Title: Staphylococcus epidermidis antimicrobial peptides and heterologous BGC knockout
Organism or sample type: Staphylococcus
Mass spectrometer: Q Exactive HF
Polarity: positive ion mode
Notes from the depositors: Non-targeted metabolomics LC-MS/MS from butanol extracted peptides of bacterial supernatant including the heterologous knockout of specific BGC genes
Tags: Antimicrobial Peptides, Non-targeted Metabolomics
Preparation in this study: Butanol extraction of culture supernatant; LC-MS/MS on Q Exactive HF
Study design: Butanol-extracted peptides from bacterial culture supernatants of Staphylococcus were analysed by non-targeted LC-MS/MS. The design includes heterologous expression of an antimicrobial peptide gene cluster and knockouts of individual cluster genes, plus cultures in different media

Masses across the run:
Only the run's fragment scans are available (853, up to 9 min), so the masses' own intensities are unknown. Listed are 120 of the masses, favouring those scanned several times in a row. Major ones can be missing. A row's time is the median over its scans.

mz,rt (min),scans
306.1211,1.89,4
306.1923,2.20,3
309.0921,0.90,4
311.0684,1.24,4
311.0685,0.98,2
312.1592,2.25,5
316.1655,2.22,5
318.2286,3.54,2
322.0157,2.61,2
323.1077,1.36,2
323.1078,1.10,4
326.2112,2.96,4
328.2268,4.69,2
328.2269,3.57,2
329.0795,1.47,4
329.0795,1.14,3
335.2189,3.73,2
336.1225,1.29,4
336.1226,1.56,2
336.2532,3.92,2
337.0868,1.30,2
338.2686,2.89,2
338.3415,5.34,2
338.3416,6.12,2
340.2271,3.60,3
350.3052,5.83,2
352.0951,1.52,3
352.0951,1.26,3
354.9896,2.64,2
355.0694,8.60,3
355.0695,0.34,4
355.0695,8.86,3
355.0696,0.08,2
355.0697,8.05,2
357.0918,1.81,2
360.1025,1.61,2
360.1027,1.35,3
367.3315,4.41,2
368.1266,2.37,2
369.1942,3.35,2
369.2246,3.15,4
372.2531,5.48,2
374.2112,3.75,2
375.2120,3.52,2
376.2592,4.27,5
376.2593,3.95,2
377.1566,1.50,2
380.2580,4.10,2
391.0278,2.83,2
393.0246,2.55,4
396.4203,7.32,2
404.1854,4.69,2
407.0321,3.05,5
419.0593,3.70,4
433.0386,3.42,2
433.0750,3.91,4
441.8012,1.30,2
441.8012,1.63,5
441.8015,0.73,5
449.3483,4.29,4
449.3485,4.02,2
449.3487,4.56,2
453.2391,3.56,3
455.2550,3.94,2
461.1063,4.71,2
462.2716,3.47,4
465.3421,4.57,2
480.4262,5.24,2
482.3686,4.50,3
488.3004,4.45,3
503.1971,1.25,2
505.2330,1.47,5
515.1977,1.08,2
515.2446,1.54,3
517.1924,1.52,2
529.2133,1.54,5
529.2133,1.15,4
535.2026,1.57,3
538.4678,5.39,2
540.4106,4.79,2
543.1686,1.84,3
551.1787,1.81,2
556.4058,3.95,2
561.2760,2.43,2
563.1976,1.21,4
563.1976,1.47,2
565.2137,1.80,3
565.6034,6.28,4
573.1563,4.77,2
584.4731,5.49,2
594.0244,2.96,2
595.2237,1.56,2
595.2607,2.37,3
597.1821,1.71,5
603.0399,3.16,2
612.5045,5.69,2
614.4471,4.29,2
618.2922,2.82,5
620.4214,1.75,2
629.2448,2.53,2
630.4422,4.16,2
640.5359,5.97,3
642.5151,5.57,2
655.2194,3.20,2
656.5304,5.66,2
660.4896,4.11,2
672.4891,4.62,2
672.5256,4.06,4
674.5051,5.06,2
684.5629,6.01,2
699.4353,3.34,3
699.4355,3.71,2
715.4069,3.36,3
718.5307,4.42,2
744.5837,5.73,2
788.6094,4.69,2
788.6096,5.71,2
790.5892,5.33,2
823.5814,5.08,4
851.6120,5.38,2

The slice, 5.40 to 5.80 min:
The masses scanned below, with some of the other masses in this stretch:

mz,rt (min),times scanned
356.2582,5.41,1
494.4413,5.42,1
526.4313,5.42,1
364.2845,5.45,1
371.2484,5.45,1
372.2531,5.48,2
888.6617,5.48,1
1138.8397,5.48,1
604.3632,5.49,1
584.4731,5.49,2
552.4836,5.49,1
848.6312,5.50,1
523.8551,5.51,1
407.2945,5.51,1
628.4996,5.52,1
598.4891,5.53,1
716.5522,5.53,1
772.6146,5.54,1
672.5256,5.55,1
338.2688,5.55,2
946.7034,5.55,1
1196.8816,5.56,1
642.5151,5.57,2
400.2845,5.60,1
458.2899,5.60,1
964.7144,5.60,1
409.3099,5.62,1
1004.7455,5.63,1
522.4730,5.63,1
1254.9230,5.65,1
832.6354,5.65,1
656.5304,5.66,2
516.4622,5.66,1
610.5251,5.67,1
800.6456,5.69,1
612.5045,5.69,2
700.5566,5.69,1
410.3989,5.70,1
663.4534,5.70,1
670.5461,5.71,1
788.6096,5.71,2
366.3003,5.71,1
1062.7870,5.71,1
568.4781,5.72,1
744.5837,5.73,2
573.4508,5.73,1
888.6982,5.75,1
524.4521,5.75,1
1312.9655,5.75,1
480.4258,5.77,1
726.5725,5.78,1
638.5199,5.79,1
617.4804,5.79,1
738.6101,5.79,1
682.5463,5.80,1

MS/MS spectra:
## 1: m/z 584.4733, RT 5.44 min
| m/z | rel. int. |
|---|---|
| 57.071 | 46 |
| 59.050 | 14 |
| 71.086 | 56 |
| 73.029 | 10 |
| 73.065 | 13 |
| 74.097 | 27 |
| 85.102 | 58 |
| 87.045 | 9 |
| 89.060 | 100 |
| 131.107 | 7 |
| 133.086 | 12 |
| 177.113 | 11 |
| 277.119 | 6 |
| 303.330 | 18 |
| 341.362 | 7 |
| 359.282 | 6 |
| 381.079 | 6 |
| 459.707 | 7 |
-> Composition C30H66NO9+; not identified further.
Fragment ions: m/z 177.113 C8H17O4+; m/z 133.086 C6H13O3+; m/z 131.107 C7H15O2+; m/z 89.060 C4H9O2+; m/z 87.045 C4H7O2+; m/z 85.102 C6H13+; m/z 73.065 C4H9O+; m/z 73.029 C3H5O2+; m/z 71.086 C5H11+; m/z 59.050 C3H7O+; m/z 57.071 C4H9+

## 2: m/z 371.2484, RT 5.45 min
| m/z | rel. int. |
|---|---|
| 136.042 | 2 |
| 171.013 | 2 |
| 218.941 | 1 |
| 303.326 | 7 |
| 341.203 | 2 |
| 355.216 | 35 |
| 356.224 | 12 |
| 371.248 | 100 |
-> Composition C26H31N2+; not identified further.

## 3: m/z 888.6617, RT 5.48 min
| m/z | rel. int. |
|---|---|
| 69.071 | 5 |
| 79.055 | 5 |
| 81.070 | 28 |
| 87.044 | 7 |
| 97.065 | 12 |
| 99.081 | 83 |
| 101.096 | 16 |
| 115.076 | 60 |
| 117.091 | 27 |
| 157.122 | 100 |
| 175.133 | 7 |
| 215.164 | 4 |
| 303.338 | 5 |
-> Low-mass fragments fit 157.122 C9H17O2+, 117.091 C6H13O2+, 115.076 C6H11O2+, 101.096 C6H13O+, 99.081 C6H11O+, 97.065 C6H9O+, 87.044 C4H7O2+, 81.070 C6H9+.

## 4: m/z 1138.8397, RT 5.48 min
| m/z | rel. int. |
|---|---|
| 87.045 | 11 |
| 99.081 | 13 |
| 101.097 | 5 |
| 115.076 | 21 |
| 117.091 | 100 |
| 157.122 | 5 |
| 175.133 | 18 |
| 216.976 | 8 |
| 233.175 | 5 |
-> Tentatively CC(O)COC(C)COC(C)COC(C)COC(C)COC(C)COC(C)COC(C)COC(C)COC(C)COC(C)COC(C)COC(C)COC(C)COC(C)COC(C)COC(C)COC(C)COC(C)CO (C57H116O20, [M+NH4]+).
Chance of each structure for C57H116O20 [M+NH4]+: CC(O)COC(C)COC(C)COC(C)COC(C)COC(C)COC(C)COC(C)COC(C)COC(C)COC(C)COC(C)COC(C)COC(C)COC(C)COC(C)COC(C)COC(C)COC(C)CO (0.61); none of these (0.39)
Fragment ions: m/z 233.175 C12H25O4+; m/z 175.133 C9H19O3+; m/z 157.122 C9H17O2+; m/z 117.091 C6H13O2+; m/z 115.076 C6H11O2+; m/z 101.097 C6H13O+; m/z 99.081 C6H11O+; m/z 87.045 C4H7O2+

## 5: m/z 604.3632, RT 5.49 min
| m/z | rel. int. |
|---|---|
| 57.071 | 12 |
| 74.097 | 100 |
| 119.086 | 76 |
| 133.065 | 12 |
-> Formula candidates: C37H50NO6+ 0.69. If C37H50NO6+: fragments: 133.065 C9H9O+, 119.086 C9H11+, 74.097 C4H12N+, 57.071 C4H9+.

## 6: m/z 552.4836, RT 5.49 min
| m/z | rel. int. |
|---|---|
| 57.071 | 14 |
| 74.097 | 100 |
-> Best ion formula, uncertain: C30H66NO7+. The call may need more than this one scan.
Fragment ions: m/z 57.071 C4H9+

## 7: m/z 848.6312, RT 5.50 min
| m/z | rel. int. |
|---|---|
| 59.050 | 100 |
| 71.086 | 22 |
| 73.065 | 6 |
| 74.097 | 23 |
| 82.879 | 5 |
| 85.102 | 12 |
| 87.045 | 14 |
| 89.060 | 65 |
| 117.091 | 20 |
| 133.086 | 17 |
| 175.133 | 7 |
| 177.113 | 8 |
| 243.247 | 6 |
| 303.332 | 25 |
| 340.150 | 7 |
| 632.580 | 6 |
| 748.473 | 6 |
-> Best ion formula, uncertain: C42H90NO15+. The call may need more than this one scan.
Fragment ions: m/z 177.113 C8H17O4+; m/z 175.133 C9H19O3+; m/z 133.086 C6H13O3+; m/z 117.091 C6H13O2+; m/z 89.060 C4H9O2+; m/z 87.045 C4H7O2+; m/z 85.102 C6H13+; m/z 73.065 C4H9O+; m/z 71.086 C5H11+; m/z 59.050 C3H7O+

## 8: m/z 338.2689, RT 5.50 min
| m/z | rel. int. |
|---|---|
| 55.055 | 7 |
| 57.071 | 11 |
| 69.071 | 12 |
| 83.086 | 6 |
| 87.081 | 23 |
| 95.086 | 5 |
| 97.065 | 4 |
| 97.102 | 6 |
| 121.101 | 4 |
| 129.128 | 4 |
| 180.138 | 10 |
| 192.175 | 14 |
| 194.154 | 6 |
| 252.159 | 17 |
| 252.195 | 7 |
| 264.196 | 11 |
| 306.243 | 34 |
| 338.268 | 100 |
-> Composition C20H36NO3+; not identified further.
Fragment ions: m/z 338.268 C20H36NO3+ (precursor); m/z 306.243 C19H32NO2+; m/z 264.196 C16H26NO2+; m/z 252.159 C14H22NO3+; m/z 194.154 C12H20NO+; m/z 192.175 C13H22N+; m/z 180.138 C11H18NO+; m/z 129.128 C8H17O+; m/z 121.101 C9H13+; m/z 97.102 C7H13+; m/z 97.065 C6H9O+; m/z 95.086 C7H11+; m/z 87.081 C5H11O+; m/z 83.086 C6H11+; m/z 69.071 C5H9+; m/z 57.071 C4H9+; m/z 55.055 C4H7+

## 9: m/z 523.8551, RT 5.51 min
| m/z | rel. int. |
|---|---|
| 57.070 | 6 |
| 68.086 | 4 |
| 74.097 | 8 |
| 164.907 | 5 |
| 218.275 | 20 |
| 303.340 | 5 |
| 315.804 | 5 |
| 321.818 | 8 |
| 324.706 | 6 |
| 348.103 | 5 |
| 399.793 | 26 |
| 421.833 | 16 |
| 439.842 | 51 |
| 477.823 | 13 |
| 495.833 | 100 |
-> Likely inorganic or metal-containing ion.

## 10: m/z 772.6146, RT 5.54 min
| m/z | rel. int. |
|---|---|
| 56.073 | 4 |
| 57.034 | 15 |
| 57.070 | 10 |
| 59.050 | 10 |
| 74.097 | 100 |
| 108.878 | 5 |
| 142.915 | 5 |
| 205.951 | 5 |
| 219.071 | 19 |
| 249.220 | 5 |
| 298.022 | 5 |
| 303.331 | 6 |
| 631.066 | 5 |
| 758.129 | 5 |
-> Low-mass fragments fit 74.097 C4H12N+, 57.070 C4H9+.

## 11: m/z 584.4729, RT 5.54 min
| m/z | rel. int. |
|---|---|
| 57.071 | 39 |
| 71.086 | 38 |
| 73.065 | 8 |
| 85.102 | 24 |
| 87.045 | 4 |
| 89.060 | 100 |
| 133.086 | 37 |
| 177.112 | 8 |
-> [M+NH4]+ of C30H62O9; a weak lead is CCCCCCCCCCCCCCOCCOCCOCCOCCOCCOCCOCCOCCO or something close to it.
Fragment ions: m/z 177.112 C8H17O4+; m/z 133.086 C6H13O3+; m/z 89.060 C4H9O2+; m/z 87.045 C4H7O2+; m/z 85.102 C6H13+; m/z 73.065 C4H9O+; m/z 71.086 C5H11+; m/z 57.071 C4H9+

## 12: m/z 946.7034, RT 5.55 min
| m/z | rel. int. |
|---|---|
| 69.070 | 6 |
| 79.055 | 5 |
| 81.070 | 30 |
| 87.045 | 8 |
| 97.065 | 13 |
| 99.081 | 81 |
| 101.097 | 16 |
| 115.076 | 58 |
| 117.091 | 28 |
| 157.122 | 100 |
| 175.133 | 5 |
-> Best ion formula, uncertain: C48H100NO16+.
Chance of each structure for C48H96O16 [M+NH4]+: C=CCOCC(C)OCC(C)OCC(C)OCC(C)OCC(C)OCC(C)OCC(C)OCC(C)OCC(C)OCC(C)OCC(C)OCC(C)OCC(C)OCC(C)OCC(C)O (in silico) (0.10); C=CCOC(C)COC(C)COC(C)COC(C)COC(C)COC(C)COC(C)COC(C)COC(C)COC(C)COC(C)COC(C)COC(C)COC(C)COC(C)CO (in silico) (0.04); none of these (0.86)
Fragment ions: m/z 175.133 C9H19O3+; m/z 157.122 C9H17O2+; m/z 117.091 C6H13O2+; m/z 115.076 C6H11O2+; m/z 101.097 C6H13O+; m/z 99.081 C6H11O+; m/z 97.065 C6H9O+; m/z 87.045 C4H7O2+; m/z 81.070 C6H9+; m/z 79.055 C6H7+; m/z 69.070 C5H9+

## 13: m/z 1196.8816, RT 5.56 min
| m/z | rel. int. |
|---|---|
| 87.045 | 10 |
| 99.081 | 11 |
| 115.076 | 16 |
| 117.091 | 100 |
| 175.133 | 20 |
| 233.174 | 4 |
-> Tentatively CC(O)COC(C)COC(C)COC(C)COC(C)COC(C)COC(C)COC(C)COC(C)COC(C)COC(C)COC(C)COC(C)COC(C)COC(C)COC(C)COC(C)COC(C)COC(C)COC(C)CO (C60H122O21, [M+NH4]+).
Chance of each structure for C60H122O21 [M+NH4]+: CC(O)COC(C)COC(C)COC(C)COC(C)COC(C)COC(C)COC(C)COC(C)COC(C)COC(C)COC(C)COC(C)COC(C)COC(C)COC(C)COC(C)COC(C)COC(C)COC(C)CO (0.65); none of these (0.35)
Fragment ions: m/z 233.174 C12H25O4+; m/z 175.133 C9H19O3+; m/z 117.091 C6H13O2+; m/z 115.076 C6H11O2+; m/z 99.081 C6H11O+; m/z 87.045 C4H7O2+

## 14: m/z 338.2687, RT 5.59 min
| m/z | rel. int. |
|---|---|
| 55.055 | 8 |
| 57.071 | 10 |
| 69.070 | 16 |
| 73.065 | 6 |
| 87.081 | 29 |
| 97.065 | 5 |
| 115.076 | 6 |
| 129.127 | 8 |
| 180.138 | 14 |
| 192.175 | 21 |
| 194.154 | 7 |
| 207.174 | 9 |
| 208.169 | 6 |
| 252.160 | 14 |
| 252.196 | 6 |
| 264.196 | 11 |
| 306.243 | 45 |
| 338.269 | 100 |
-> Composition C20H36NO3+; not identified further.
Fragment ions: m/z 338.269 C20H36NO3+ (precursor); m/z 264.196 C16H26NO2+; m/z 252.196 C15H26NO2+; m/z 252.160 C14H22NO3+; m/z 208.169 C13H22NO+; m/z 207.174 C14H23O+; m/z 194.154 C12H20NO+; m/z 192.175 C13H22N+; m/z 180.138 C11H18NO+; m/z 129.127 C8H17O+; m/z 115.076 C6H11O2+; m/z 97.065 C6H9O+; m/z 87.081 C5H11O+; m/z 73.065 C4H9O+; m/z 69.070 C5H9+; m/z 57.071 C4H9+; m/z 55.055 C4H7+

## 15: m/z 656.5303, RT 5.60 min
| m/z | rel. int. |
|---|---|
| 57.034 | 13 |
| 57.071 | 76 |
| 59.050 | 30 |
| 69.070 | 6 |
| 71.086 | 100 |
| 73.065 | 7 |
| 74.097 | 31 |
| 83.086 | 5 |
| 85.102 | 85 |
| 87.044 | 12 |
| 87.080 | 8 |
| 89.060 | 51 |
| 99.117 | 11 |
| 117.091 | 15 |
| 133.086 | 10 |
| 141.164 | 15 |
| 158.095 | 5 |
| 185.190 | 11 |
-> Composition C34H74NO10+; not identified further.
Fragment ions: m/z 185.190 C12H25O+; m/z 141.164 C10H21+; m/z 117.091 C6H13O2+; m/z 99.117 C7H15+; m/z 87.080 C5H11O+; m/z 87.044 C4H7O2+; m/z 85.102 C6H13+; m/z 83.086 C6H11+; m/z 73.065 C4H9O+; m/z 71.086 C5H11+; m/z 69.070 C5H9+; m/z 59.050 C3H7O+; m/z 57.071 C4H9+; m/z 57.034 C3H5O+

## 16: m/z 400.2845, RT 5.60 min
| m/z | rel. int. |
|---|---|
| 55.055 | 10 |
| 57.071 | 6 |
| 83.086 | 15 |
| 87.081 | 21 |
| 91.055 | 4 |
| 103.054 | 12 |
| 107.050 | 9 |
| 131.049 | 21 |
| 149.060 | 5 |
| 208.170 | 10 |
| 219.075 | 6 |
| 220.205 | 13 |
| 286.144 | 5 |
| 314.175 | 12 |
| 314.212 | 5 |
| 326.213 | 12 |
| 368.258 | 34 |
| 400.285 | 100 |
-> C25H38NO3+; most likely C25H37NO3 as [M+H]+. No structure assigned.
Fragment ions: m/z 400.285 C25H38NO3+ (precursor); m/z 326.213 C21H28NO2+; m/z 314.212 C20H28NO2+; m/z 286.144 C17H20NO3+; m/z 208.170 C13H22NO+; m/z 149.060 C9H9O2+; m/z 131.049 C9H7O+; m/z 107.050 C7H7O+; m/z 103.054 C8H7+; m/z 91.055 C7H7+; m/z 87.081 C5H11O+; m/z 83.086 C6H11+; m/z 57.071 C4H9+; m/z 55.055 C4H7+

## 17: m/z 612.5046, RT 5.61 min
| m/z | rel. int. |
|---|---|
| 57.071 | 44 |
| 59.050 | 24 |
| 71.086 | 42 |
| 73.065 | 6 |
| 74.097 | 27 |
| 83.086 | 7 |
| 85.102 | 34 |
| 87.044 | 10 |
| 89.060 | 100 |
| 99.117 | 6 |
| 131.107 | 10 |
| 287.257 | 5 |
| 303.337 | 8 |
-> Composition C32H70NO9+; not identified further.
Fragment ions: m/z 131.107 C7H15O2+; m/z 99.117 C7H15+; m/z 87.044 C4H7O2+; m/z 85.102 C6H13+; m/z 83.086 C6H11+; m/z 73.065 C4H9O+; m/z 71.086 C5H11+; m/z 59.050 C3H7O+; m/z 57.071 C4H9+

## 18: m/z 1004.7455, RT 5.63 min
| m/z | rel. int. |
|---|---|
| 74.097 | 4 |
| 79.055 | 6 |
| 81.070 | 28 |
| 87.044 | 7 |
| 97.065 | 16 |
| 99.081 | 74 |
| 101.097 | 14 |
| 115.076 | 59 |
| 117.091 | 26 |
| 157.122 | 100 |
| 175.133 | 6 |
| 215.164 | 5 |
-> Low-mass fragments fit 157.122 C9H17O2+, 117.091 C6H13O2+, 115.076 C6H11O2+, 101.097 C6H13O+, 99.081 C6H11O+, 97.065 C6H9O+, 87.044 C4H7O2+, 81.070 C6H9+, 79.055 C6H7+.

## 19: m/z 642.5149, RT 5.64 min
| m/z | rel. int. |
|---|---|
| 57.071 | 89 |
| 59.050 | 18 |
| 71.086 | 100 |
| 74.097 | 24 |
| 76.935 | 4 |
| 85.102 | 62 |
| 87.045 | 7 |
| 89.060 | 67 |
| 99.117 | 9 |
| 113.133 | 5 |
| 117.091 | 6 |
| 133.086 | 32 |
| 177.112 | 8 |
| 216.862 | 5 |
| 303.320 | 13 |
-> Composition C33H72NO10+; not identified further.
Fragment ions: m/z 177.112 C8H17O4+; m/z 133.086 C6H13O3+; m/z 117.091 C6H13O2+; m/z 113.133 C8H17+; m/z 99.117 C7H15+; m/z 89.060 C4H9O2+; m/z 87.045 C4H7O2+; m/z 85.102 C6H13+; m/z 71.086 C5H11+; m/z 59.050 C3H7O+; m/z 57.071 C4H9+

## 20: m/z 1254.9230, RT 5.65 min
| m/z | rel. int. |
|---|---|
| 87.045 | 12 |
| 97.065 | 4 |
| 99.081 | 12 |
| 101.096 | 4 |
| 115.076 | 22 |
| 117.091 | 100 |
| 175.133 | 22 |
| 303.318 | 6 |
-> [M+NH4]+ of C63H128O22, probably CC(O)COC(C)COC(C)COC(C)COC(C)COC(C)COC(C)COC(C)COC(C)COC(C)COC(C)COC(C)COC(C)COC(C)COC(C)COC(C)COC(C)COC(C)COC(C)COC(C)COC(C)CO.
Chance of each structure for C63H128O22 [M+NH4]+: CC(O)COC(C)COC(C)COC(C)COC(C)COC(C)COC(C)COC(C)COC(C)COC(C)COC(C)COC(C)COC(C)COC(C)COC(C)COC(C)COC(C)COC(C)COC(C)COC(C)COC(C)CO (0.76); none of these (0.24)
Fragment ions: m/z 175.133 C9H19O3+; m/z 117.091 C6H13O2+; m/z 115.076 C6H11O2+; m/z 101.096 C6H13O+; m/z 99.081 C6H11O+; m/z 97.065 C6H9O+; m/z 87.045 C4H7O2+

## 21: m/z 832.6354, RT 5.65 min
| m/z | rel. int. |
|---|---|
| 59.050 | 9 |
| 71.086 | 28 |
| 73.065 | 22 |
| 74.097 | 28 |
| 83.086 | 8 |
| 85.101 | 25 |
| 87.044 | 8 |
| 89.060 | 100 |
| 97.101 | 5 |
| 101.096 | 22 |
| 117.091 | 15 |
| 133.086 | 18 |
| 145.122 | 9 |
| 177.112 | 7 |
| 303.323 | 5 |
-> Best ion formula, uncertain: C42H90NO14+.
Fragment ions: m/z 177.112 C8H17O4+; m/z 145.122 C8H17O2+; m/z 133.086 C6H13O3+; m/z 117.091 C6H13O2+; m/z 101.096 C6H13O+; m/z 97.101 C7H13+; m/z 89.060 C4H9O2+; m/z 87.044 C4H7O2+; m/z 85.101 C6H13+; m/z 83.086 C6H11+; m/z 73.065 C4H9O+; m/z 71.086 C5H11+; m/z 59.050 C3H7O+

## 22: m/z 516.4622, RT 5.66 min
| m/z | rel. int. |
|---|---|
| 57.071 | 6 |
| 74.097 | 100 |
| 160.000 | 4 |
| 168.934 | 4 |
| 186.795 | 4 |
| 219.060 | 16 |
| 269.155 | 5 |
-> Low-mass fragments fit 74.097 C4H12N+. Formula candidates: C30H62NO5+ 0.57.

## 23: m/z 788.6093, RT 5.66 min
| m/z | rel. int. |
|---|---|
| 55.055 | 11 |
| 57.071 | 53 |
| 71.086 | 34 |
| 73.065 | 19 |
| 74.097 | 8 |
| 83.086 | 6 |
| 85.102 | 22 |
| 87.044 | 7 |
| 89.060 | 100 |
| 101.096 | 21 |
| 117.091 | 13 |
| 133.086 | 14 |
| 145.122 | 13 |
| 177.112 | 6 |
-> [M+NH4]+ of C40H82O13; a weak lead is CCCCCCCCCCCCCCCCOCCOCCOCCOCCOCCOCCOCCOCCOCCOCCOCCOCCO or something close to it.
Fragment ions: m/z 177.112 C8H17O4+; m/z 145.122 C8H17O2+; m/z 133.086 C6H13O3+; m/z 117.091 C6H13O2+; m/z 101.096 C6H13O+; m/z 89.060 C4H9O2+; m/z 87.044 C4H7O2+; m/z 85.102 C6H13+; m/z 83.086 C6H11+; m/z 73.065 C4H9O+; m/z 71.086 C5H11+; m/z 57.071 C4H9+; m/z 55.055 C4H7+

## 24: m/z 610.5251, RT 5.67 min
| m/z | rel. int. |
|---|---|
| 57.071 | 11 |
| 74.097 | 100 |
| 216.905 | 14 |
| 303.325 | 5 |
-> Low-mass fragments fit 74.097 C4H12N+, 57.071 C4H9+.

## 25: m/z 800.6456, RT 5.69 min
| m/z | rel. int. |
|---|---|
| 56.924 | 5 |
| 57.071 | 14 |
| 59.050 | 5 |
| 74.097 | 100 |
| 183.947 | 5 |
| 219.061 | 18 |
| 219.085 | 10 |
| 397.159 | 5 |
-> Low-mass fragments fit 74.097 C4H12N+, 59.050 C3H7O+, 57.071 C4H9+.

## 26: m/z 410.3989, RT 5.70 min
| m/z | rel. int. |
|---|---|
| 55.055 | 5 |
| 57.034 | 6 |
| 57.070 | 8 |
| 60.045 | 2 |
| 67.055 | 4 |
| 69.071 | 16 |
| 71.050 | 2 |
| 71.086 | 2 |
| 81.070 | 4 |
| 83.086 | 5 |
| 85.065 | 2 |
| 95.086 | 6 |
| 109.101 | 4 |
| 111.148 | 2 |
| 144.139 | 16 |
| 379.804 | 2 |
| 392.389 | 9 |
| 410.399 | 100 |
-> C26H52NO2+; most likely C26H51NO2 as [M+H]+. No structure assigned.
Fragment ions: m/z 410.399 C26H52NO2+ (precursor); m/z 392.389 C26H50NO+; m/z 144.139 C8H18NO+; m/z 109.101 C8H13+; m/z 95.086 C7H11+; m/z 85.065 C5H9O+; m/z 83.086 C6H11+; m/z 81.070 C6H9+; m/z 71.086 C5H11+; m/z 71.050 C4H7O+; m/z 69.071 C5H9+; m/z 67.055 C5H7+; m/z 60.045 C2H6NO+; m/z 57.070 C4H9+; m/z 57.034 C3H5O+; m/z 55.055 C4H7+

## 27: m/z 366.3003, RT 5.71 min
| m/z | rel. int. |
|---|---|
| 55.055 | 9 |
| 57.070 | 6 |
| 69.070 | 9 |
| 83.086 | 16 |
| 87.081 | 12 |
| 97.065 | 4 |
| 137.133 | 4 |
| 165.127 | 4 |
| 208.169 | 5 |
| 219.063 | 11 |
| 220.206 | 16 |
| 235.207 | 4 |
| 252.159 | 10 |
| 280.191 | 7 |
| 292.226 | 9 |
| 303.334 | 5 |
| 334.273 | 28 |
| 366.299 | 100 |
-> C22H40NO3+; most likely C22H39NO3 as [M+H]+. No structure assigned.
Fragment ions: m/z 366.299 C22H40NO3+ (precursor); m/z 280.191 C16H26NO3+; m/z 252.159 C14H22NO3+; m/z 235.207 C16H27O+; m/z 220.206 C15H26N+; m/z 208.169 C13H22NO+; m/z 137.133 C10H17+; m/z 97.065 C6H9O+; m/z 87.081 C5H11O+; m/z 83.086 C6H11+; m/z 69.070 C5H9+; m/z 57.070 C4H9+; m/z 55.055 C4H7+

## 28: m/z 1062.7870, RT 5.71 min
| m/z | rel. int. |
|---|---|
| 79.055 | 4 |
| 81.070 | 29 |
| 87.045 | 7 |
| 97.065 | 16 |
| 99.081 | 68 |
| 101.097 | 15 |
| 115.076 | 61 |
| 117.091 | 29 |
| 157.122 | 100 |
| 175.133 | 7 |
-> Low-mass fragments fit 157.122 C9H17O2+, 117.091 C6H13O2+, 115.076 C6H11O2+, 101.097 C6H13O+, 99.081 C6H11O+, 97.065 C6H9O+, 87.045 C4H7O2+, 81.070 C6H9+.

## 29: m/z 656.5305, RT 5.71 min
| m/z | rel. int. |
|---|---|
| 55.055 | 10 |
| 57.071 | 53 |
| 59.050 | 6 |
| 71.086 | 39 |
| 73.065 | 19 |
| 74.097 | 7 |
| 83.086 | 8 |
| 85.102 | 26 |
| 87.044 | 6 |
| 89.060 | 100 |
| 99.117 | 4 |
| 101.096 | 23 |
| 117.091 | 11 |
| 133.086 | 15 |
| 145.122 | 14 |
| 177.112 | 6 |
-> [M+NH4]+ of C34H70O10; probably CCCCCCCCCCCCCCCCOCCOCCOCCOCCOCCOCCOCCOCCOCCO or a near isomer.
Fragment ions: m/z 145.122 C8H17O2+; m/z 117.091 C6H13O2+; m/z 101.096 C6H13O+; m/z 99.117 C7H15+; m/z 87.044 C4H7O2+; m/z 85.102 C6H13+; m/z 83.086 C6H11+; m/z 73.065 C4H9O+; m/z 71.086 C5H11+; m/z 59.050 C3H7O+; m/z 57.071 C4H9+; m/z 55.055 C4H7+

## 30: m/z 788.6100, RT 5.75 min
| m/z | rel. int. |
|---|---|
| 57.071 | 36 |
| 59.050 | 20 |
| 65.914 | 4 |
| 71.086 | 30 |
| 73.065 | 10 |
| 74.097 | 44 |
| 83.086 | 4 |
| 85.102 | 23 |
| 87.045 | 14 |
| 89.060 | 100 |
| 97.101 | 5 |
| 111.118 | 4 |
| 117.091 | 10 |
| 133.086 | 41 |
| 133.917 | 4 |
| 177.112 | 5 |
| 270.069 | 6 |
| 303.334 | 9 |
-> Composition C40H86NO13+; not identified further.
Fragment ions: m/z 177.112 C8H17O4+; m/z 133.086 C6H13O3+; m/z 117.091 C6H13O2+; m/z 111.118 C8H15+; m/z 97.101 C7H13+; m/z 89.060 C4H9O2+; m/z 87.045 C4H7O2+; m/z 85.102 C6H13+; m/z 83.086 C6H11+; m/z 73.065 C4H9O+; m/z 71.086 C5H11+; m/z 59.050 C3H7O+; m/z 57.071 C4H9+

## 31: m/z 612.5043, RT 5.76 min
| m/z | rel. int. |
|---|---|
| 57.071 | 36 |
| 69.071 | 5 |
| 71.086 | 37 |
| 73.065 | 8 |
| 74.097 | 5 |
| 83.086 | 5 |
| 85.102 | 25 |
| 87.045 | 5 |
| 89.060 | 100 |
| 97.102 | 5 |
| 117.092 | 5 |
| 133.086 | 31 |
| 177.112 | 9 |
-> [M+NH4]+ of C32H66O9; a weak lead is CCCCCCCCCCCCOCCOCCOCCOCCOCCOCCOCCOCCOCCCC or something close to it. Likely class: Organooxygen compounds.
Fragment ions: m/z 117.092 C6H13O2+; m/z 97.102 C7H13+; m/z 87.045 C4H7O2+; m/z 85.102 C6H13+; m/z 83.086 C6H11+; m/z 73.065 C4H9O+; m/z 71.086 C5H11+; m/z 69.071 C5H9+; m/z 57.071 C4H9+

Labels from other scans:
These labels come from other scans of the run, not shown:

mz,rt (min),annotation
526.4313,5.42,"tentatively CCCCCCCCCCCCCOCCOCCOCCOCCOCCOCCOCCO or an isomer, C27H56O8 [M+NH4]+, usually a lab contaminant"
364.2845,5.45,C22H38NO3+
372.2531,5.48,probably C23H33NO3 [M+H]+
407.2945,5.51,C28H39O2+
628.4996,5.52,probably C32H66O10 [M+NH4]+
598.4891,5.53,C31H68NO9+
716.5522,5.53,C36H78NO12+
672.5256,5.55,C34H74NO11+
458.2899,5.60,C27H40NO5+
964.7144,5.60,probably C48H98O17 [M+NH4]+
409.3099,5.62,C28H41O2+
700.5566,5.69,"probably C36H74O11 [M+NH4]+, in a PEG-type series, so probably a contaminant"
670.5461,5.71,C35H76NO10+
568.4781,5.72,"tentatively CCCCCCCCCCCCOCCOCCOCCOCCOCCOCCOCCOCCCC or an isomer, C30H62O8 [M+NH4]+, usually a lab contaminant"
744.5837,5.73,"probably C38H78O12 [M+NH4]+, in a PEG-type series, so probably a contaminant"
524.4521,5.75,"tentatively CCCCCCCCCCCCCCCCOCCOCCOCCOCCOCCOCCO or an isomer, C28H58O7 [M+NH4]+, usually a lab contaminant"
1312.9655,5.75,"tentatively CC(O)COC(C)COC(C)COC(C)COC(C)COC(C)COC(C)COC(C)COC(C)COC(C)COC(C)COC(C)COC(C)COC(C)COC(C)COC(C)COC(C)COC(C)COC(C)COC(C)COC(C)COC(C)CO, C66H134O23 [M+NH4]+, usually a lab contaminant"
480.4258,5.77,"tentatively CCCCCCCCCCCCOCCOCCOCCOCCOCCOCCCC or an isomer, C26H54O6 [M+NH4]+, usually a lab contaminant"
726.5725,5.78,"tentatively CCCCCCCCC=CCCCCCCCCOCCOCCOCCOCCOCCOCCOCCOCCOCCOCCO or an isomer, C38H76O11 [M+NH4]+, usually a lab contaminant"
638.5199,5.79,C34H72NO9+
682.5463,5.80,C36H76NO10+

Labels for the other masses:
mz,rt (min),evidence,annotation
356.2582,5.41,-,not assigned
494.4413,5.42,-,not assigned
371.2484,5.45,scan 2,probably C26H31N2+
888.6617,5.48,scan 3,not assigned
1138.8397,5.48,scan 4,"tentatively CC(O)COC(C)COC(C)COC(C)COC(C)COC(C)COC(C)COC(C)COC(C)COC(C)COC(C)COC(C)COC(C)COC(C)COC(C)COC(C)COC(C)COC(C)COC(C)CO, C57H116O20 [M+NH4]+, usually a lab contaminant"
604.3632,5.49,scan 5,not assigned
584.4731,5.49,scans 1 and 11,"tentatively CCCCCCCCCCCCCCOCCOCCOCCOCCOCCOCCOCCOCCO or an isomer, C30H62O9 [M+NH4]+, usually a lab contaminant"
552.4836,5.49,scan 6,"tentatively C30H66NO7+, in a PEG-type series, so probably a contaminant"
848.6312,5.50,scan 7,tentatively C42H90NO15+
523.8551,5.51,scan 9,probably an inorganic or metal-containing ion
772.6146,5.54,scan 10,not assigned
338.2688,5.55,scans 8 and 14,C20H36NO3+
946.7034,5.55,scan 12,tentatively C48H100NO16+
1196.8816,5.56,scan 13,"tentatively CC(O)COC(C)COC(C)COC(C)COC(C)COC(C)COC(C)COC(C)COC(C)COC(C)COC(C)COC(C)COC(C)COC(C)COC(C)COC(C)COC(C)COC(C)COC(C)COC(C)CO, C60H122O21 [M+NH4]+, usually a lab contaminant"
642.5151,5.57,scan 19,C33H72NO10+
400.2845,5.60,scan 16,probably C25H37NO3 [M+H]+
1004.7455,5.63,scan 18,not assigned
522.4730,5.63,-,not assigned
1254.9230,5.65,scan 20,"likely CC(O)COC(C)COC(C)COC(C)COC(C)COC(C)COC(C)COC(C)COC(C)COC(C)COC(C)COC(C)COC(C)COC(C)COC(C)COC(C)COC(C)COC(C)COC(C)COC(C)COC(C)CO, C63H128O22 [M+NH4]+, usually a lab contaminant"
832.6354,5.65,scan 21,"tentatively C42H90NO14+, in a PEG-type series, so probably a contaminant"
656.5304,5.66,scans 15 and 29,"likely CCCCCCCCCCCCCCCCOCCOCCOCCOCCOCCOCCOCCOCCOCCO or an isomer, C34H70O10 [M+NH4]+, usually a lab contaminant"
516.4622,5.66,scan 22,not assigned
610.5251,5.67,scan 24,not assigned
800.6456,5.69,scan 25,not assigned
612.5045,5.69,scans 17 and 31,"tentatively CCCCCCCCCCCCOCCOCCOCCOCCOCCOCCOCCOCCOCCCC or an isomer, C32H66O9 [M+NH4]+, usually a lab contaminant"
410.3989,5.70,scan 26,probably C26H51NO2 [M+H]+
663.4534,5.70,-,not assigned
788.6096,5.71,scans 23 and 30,"tentatively CCCCCCCCCCCCCCCCOCCOCCOCCOCCOCCOCCOCCOCCOCCOCCOCCOCCO or an isomer, C40H82O13 [M+NH4]+, usually a lab contaminant"
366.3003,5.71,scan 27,probably C22H39NO3 [M+H]+
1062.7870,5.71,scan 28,not assigned
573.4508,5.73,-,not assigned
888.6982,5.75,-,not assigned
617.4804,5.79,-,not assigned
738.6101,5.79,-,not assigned